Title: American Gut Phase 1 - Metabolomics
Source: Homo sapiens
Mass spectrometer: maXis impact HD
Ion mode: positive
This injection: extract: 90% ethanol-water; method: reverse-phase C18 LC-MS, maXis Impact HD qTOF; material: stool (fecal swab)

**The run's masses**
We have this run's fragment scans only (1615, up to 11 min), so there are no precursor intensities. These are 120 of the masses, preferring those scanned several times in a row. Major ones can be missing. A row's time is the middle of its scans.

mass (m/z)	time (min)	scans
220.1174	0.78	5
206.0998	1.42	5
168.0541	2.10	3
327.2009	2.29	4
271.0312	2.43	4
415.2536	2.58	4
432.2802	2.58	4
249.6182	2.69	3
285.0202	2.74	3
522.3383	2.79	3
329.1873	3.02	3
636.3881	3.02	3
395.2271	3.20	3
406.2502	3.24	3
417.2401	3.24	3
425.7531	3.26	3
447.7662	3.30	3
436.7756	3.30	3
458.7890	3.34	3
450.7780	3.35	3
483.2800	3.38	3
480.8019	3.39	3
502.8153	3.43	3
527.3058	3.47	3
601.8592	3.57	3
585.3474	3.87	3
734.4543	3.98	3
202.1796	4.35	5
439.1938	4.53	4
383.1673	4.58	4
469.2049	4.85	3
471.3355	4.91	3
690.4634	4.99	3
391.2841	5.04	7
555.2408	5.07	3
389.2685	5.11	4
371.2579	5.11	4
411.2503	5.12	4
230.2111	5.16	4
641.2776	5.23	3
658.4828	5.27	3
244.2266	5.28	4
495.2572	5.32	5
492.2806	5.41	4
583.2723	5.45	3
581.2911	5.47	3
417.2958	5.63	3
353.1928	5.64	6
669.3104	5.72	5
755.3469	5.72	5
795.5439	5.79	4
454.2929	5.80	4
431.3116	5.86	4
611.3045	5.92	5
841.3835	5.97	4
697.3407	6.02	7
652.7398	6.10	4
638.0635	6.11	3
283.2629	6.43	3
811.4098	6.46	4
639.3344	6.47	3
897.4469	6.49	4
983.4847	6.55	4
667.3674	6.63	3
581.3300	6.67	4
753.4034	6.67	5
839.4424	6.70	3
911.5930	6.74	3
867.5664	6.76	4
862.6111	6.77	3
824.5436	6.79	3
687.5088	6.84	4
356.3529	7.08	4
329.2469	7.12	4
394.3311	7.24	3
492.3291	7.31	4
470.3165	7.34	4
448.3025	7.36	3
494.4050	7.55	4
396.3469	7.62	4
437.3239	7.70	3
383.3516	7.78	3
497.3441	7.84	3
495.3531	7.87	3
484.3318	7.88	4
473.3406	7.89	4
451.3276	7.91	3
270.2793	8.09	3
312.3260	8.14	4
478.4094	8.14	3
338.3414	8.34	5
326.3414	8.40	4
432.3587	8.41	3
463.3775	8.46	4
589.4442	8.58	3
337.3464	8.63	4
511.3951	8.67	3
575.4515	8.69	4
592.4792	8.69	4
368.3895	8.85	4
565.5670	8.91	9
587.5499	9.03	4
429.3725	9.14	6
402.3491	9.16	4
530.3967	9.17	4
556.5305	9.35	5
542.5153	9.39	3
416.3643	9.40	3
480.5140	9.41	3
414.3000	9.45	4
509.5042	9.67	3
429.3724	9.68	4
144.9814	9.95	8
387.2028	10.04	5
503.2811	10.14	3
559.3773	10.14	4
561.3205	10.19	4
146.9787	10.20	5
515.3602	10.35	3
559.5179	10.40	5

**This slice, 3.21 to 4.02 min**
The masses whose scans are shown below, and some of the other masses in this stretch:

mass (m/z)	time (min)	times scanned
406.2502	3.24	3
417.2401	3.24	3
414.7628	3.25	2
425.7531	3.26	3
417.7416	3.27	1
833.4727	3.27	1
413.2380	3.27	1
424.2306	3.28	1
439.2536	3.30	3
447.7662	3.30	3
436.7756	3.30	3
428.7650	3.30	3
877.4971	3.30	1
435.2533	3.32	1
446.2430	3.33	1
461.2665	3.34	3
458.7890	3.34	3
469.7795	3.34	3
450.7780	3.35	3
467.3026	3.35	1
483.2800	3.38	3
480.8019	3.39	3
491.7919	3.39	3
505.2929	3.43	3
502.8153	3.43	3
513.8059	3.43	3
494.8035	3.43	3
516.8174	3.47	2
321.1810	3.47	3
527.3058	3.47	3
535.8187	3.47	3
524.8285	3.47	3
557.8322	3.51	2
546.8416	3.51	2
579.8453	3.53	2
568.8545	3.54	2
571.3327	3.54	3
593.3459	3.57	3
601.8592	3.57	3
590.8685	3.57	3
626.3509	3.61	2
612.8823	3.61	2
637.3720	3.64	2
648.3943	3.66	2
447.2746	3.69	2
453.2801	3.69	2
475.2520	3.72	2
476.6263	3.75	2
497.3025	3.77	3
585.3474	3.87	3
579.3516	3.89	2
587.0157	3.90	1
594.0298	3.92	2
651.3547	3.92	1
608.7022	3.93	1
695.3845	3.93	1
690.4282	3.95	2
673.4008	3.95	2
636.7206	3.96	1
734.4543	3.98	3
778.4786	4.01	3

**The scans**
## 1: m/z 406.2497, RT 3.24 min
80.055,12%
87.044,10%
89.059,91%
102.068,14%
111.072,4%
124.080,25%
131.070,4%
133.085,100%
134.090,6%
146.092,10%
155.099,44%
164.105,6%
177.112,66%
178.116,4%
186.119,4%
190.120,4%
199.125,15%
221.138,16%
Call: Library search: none. No confident formula. Small ions: 89.059 C4H9O2+, 87.044 C4H7O2+. Possible markers: 89.059 (polyethylene glycol unit).

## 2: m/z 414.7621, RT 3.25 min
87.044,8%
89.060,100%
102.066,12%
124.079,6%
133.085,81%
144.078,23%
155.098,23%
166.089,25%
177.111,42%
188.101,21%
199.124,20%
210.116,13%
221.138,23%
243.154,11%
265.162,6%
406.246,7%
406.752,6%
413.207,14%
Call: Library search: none. No confident formula. Small ions: 89.060 C4H9O2+, 87.044 C4H7O2+. Possible markers: 89.060 (polyethylene glycol unit).

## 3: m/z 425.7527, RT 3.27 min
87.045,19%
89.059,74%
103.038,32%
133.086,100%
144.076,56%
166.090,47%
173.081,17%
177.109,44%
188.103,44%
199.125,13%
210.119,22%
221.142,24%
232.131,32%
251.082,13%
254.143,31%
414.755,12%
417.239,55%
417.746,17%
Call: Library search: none. No confident formula. Small ions: 144.076 C5H10N3O2+, 133.086 C6H13O3+, 103.038 C4H7O3+, 89.059 C4H9O2+. Possible markers: 133.086 (polyethylene glycol unit), 89.059 (polyethylene glycol unit).

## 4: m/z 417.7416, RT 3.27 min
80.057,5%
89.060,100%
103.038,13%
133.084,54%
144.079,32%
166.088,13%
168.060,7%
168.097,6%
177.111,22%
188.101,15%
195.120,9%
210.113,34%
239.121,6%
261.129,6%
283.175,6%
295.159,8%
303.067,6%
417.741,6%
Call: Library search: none. No confident formula. Small ions: 103.038 C4H7O3+, 89.060 C4H9O2+. Possible markers: 89.060 (polyethylene glycol unit).

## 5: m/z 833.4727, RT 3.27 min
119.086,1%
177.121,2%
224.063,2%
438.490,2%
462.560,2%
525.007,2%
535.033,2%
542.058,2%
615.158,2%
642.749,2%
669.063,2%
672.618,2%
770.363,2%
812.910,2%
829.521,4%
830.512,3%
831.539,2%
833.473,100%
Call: Best ion formula, uncertain: C36H74NaO19+. Another ion of the same compound would help confirm this.

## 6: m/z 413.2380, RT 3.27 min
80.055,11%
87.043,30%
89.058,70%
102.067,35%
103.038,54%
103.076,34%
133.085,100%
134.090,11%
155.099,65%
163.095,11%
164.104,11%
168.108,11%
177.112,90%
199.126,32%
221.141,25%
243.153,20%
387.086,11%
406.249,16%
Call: Likely magnesium adduct ion: MgC15H39N3O6S+.

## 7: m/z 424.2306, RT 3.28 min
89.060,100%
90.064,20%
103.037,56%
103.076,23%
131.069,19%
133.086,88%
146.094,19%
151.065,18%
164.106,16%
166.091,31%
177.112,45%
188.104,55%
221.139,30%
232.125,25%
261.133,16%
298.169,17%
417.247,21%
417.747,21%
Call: Likely magnesium adduct ion: MgC16H37N4O5Cl+.

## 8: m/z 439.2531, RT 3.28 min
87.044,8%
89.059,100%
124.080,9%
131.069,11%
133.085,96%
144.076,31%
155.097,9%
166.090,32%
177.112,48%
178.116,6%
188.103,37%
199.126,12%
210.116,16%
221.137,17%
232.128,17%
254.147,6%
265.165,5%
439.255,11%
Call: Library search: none. No confident formula. Small ions: 89.059 C4H9O2+, 87.044 C4H7O2+. Possible markers: 89.059 (polyethylene glycol unit).

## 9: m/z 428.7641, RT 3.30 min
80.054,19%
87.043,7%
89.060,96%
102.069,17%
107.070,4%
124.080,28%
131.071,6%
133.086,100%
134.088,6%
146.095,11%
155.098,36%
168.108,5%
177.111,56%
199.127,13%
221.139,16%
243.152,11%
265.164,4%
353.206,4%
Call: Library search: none. No confident formula. Small ions: 146.095 C10H12N+, 133.086 C6H13O3+, 89.060 C4H9O2+, 87.043 C4H7O2+. Possible markers: 133.086 (polyethylene glycol unit), 89.060 (polyethylene glycol unit).

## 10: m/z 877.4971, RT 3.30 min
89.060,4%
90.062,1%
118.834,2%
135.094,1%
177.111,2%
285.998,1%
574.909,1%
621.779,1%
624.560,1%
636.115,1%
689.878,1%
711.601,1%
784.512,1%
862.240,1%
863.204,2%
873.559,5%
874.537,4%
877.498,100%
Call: Best ion formula, uncertain: C38H78NaO20+. Another ion of the same compound would help confirm this.

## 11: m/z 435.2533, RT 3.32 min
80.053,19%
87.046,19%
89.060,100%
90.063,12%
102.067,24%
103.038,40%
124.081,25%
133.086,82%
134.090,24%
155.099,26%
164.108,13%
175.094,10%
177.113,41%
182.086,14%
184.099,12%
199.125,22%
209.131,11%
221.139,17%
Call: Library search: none. No confident formula. Small ions: 133.086 C6H13O3+, 103.038 C4H7O3+, 89.060 C4H9O2+. Possible markers: 133.086 (polyethylene glycol unit), 89.060 (polyethylene glycol unit).

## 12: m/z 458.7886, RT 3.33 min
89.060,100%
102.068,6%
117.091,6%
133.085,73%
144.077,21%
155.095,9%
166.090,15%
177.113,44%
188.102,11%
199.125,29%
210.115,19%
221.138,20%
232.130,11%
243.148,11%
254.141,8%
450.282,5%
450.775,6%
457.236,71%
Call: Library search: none. No confident formula. Small ions: 117.091 C6H13O2+, 89.060 C4H9O2+. Possible markers: 89.060 (polyethylene glycol unit).

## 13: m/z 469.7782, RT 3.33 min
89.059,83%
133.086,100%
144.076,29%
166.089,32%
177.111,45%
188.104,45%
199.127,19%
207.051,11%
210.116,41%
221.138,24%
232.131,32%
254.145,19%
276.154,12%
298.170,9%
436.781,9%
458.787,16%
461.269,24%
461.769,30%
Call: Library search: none. No confident formula. Small ions: 144.076 C5H10N3O2+, 133.086 C6H13O3+, 89.059 C4H9O2+. Possible markers: 133.086 (polyethylene glycol unit), 89.059 (polyethylene glycol unit).

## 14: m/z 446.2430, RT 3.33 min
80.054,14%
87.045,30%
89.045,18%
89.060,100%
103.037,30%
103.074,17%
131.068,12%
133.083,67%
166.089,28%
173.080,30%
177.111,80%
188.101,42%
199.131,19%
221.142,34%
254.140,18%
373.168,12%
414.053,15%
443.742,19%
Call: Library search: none. No confident formula. Small ions: 89.060 C4H9O2+. Possible markers: 89.060 (polyethylene glycol unit).

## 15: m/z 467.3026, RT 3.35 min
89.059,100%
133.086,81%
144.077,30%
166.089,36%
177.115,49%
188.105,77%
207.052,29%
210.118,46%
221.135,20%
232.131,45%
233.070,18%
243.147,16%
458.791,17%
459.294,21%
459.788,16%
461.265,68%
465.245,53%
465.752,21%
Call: Best ion formula, uncertain: C26H43O7+. A better scan would help confirm this. Much of the strong signal is not assigned to this ion.

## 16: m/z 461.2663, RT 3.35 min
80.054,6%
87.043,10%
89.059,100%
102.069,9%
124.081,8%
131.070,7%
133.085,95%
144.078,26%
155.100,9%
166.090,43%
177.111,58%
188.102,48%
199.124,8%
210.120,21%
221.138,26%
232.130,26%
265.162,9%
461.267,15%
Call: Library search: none. No confident formula. Small ions: 131.070 C6H11O3+, 89.059 C4H9O2+, 87.043 C4H7O2+. Possible markers: 89.059 (polyethylene glycol unit).

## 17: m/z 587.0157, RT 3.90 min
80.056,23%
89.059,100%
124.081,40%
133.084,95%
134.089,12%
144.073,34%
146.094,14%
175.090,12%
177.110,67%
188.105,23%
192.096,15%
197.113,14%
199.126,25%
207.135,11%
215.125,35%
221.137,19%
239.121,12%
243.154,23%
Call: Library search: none. No confident formula. Small ions: 89.059 C4H9O2+. Possible markers: 89.059 (polyethylene glycol unit).

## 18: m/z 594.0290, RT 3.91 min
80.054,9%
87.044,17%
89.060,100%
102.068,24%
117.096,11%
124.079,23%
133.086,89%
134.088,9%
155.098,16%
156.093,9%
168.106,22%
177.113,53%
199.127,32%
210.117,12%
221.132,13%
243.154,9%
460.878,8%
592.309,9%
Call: Best ion formula, uncertain: C25H20BrF3N3O4S+. Another ion of the same compound would help confirm this.
Annotated peaks:
87.044 = C4H7O2+

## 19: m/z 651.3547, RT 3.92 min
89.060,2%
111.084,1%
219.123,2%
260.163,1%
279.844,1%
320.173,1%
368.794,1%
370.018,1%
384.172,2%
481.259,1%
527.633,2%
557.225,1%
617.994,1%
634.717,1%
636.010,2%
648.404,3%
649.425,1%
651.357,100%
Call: Ion formula C29H56NaO14+; adduct and structure open. Another ion of the same compound would help confirm this.

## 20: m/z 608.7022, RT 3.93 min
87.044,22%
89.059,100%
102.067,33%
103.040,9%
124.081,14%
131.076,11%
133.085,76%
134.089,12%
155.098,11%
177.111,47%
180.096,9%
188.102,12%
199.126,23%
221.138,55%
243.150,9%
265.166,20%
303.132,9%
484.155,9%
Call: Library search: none. No confident formula. Small ions: 89.059 C4H9O2+, 87.044 C4H7O2+. Possible markers: 89.059 (polyethylene glycol unit).

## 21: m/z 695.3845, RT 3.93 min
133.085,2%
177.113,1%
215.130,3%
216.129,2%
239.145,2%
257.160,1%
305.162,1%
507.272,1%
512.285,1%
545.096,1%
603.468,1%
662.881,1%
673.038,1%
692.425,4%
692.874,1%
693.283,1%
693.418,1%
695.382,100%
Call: Ion formula C31H60NaO15+; adduct and structure open. Another ion of the same compound would help confirm this.

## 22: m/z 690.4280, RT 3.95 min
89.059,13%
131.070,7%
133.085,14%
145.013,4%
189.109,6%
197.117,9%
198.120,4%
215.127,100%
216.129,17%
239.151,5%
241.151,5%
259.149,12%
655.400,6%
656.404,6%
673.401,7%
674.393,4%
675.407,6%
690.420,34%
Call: Likely formula C31H60O15 ([M+NH4]+, ion C31H64NO15+). A better scan would help confirm this.
Annotated peaks:
89.059 = C4H9O2+
131.070 = C6H11O3+
133.085 = C6H13O3+
197.117 = C11H17O3+
215.127 = C11H19O4+
673.401 = C31H61O15+ (NH3 lost)
674.393 = C30H60NO15+ (CH4 lost)
690.420 = precursor
Structure candidates for C31H60O15 [M+NH4]+, most likely first:
0.16 O=C(O)CCCCCCCC(=O)OCCOCCOCCOCCOCCOCCOCCOCCOCCOCCOCCO (in silico)
0.84 other

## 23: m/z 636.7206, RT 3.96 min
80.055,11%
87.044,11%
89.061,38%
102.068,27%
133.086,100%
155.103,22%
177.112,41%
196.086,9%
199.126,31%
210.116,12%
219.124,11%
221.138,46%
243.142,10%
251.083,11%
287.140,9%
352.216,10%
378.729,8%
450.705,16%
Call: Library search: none. No confident formula. Small ions: 133.086 C6H13O3+, 87.044 C4H7O2+. Possible markers: 133.086 (polyethylene glycol unit).

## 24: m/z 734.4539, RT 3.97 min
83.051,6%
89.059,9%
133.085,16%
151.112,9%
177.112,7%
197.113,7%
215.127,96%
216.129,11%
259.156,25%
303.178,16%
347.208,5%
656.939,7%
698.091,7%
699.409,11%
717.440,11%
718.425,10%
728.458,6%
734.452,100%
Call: Ion formula C33H68NO16+; adduct and structure open. A better scan would help confirm this.
Annotated peaks:
89.059 = C4H9O2+
133.085 = C6H13O3+
151.112 = C10H15O+
177.112 = C8H17O4+
215.127 = C11H19O4+
259.156 = C16H21NO2+•
303.178 = C15H27O6+
699.409 = C33H63O15+ (H2O + NH3 lost)
734.452 = precursor

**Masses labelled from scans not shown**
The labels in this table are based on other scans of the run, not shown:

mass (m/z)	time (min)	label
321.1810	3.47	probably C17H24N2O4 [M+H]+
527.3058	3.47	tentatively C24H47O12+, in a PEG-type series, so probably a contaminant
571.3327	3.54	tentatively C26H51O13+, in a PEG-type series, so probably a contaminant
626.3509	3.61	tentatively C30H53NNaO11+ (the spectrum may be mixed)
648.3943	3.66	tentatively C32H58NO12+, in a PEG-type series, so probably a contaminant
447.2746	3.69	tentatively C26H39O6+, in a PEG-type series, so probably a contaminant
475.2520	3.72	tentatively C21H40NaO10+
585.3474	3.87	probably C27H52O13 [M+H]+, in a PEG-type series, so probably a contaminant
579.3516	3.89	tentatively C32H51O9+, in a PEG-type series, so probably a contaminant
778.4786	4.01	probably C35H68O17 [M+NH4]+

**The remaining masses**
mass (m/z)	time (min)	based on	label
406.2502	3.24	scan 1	no label
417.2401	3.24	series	likely a PEG-type polymer or detergent, in a series with steps of C2H4O
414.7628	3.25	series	likely a PEG-type polymer or detergent, in a series with steps of C2H4O
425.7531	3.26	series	likely a PEG-type polymer or detergent, in a series with steps of C2H4O
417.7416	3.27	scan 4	no label
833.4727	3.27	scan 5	tentatively C36H74NaO19+
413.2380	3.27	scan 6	probably a magnesium adduct ion, in a PEG-type series, so probably a contaminant
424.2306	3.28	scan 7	probably a magnesium adduct ion, in a PEG-type series, so probably a contaminant
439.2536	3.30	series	likely a PEG-type polymer or detergent, in a series with steps of C2H4O
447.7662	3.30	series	likely a PEG-type polymer or detergent, in a series with steps of C2H4O
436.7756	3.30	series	likely a PEG-type polymer or detergent, in a series with steps of C2H4O
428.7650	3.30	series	likely a PEG-type polymer or detergent, in a series with steps of C2H4O
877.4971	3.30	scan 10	tentatively C38H78NaO20+
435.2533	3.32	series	likely a PEG-type polymer or detergent, in a series with steps of C2H4O
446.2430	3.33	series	likely a PEG-type polymer or detergent, in a series with steps of C2H4O
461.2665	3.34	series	likely a PEG-type polymer or detergent, in a series with steps of C2H4O
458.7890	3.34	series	likely a PEG-type polymer or detergent, in a series with steps of C2H4O
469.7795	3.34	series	likely a PEG-type polymer or detergent, in a series with steps of C2H4O
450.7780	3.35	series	likely a PEG-type polymer or detergent, in a series with steps of C2H4O
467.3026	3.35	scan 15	tentatively C26H43O7+ (the spectrum may be mixed)
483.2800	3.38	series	likely a PEG-type polymer or detergent, in a series with steps of C2H4O
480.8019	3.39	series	likely a PEG-type polymer or detergent, in a series with steps of C2H4O
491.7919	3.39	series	likely a PEG-type polymer or detergent, in a series with steps of C2H4O
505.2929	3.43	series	likely a PEG-type polymer or detergent, in a series with steps of C2H4O
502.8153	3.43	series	likely a PEG-type polymer or detergent, in a series with steps of C2H4O
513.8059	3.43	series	likely a PEG-type polymer or detergent, in a series with steps of C2H4O
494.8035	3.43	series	likely a PEG-type polymer or detergent, in a series with steps of C2H4O
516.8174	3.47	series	likely a PEG-type polymer or detergent, in a series with steps of C2H4O
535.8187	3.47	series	likely a PEG-type polymer or detergent, in a series with steps of C2H4O
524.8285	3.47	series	likely a PEG-type polymer or detergent, in a series with steps of C2H4O
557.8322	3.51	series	likely a PEG-type polymer or detergent, in a series with steps of C2H4O
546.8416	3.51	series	likely a PEG-type polymer or detergent, in a series with steps of C2H4O
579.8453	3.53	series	likely a PEG-type polymer or detergent, in a series with steps of C2H4O
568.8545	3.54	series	likely a PEG-type polymer or detergent, in a series with steps of C2H4O
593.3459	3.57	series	likely a PEG-type polymer or detergent, in a series with steps of C2H4O
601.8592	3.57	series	likely a PEG-type polymer or detergent, in a series with steps of C2H4O
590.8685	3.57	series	likely a PEG-type polymer or detergent, in a series with steps of C2H4O
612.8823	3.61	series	likely a PEG-type polymer or detergent, in a series with steps of C2H4O
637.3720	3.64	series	likely a PEG-type polymer or detergent, in a series with steps of C2H4O
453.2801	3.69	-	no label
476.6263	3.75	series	likely a PEG-type polymer or detergent, in a series with steps of C2H4O
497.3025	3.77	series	likely a PEG-type polymer or detergent, in a series with steps of C2H4O
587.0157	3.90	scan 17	no label
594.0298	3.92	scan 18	tentatively C25H20BrF3N3O4S+
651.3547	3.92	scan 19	probably C29H56NaO14+
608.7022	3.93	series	likely a PEG-type polymer or detergent, in a series with steps of C2H4O
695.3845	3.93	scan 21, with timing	probably [M+Na]+ of the molecule that gives 690.4282 (C31H60O15)
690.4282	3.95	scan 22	probably C31H60O15 [M+NH4]+
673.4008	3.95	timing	probably [M+H]+ of the molecule that gives 690.4282 (C31H60O15)
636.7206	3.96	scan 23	no label
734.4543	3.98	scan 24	probably C33H68NO16+

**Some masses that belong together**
- At 3.95 min, 3 masses probably come from one molecule, C31H60O15: 690.4282 [M+NH4]+, 673.4008 [M+H]+ and 695.3845 [M+Na]+.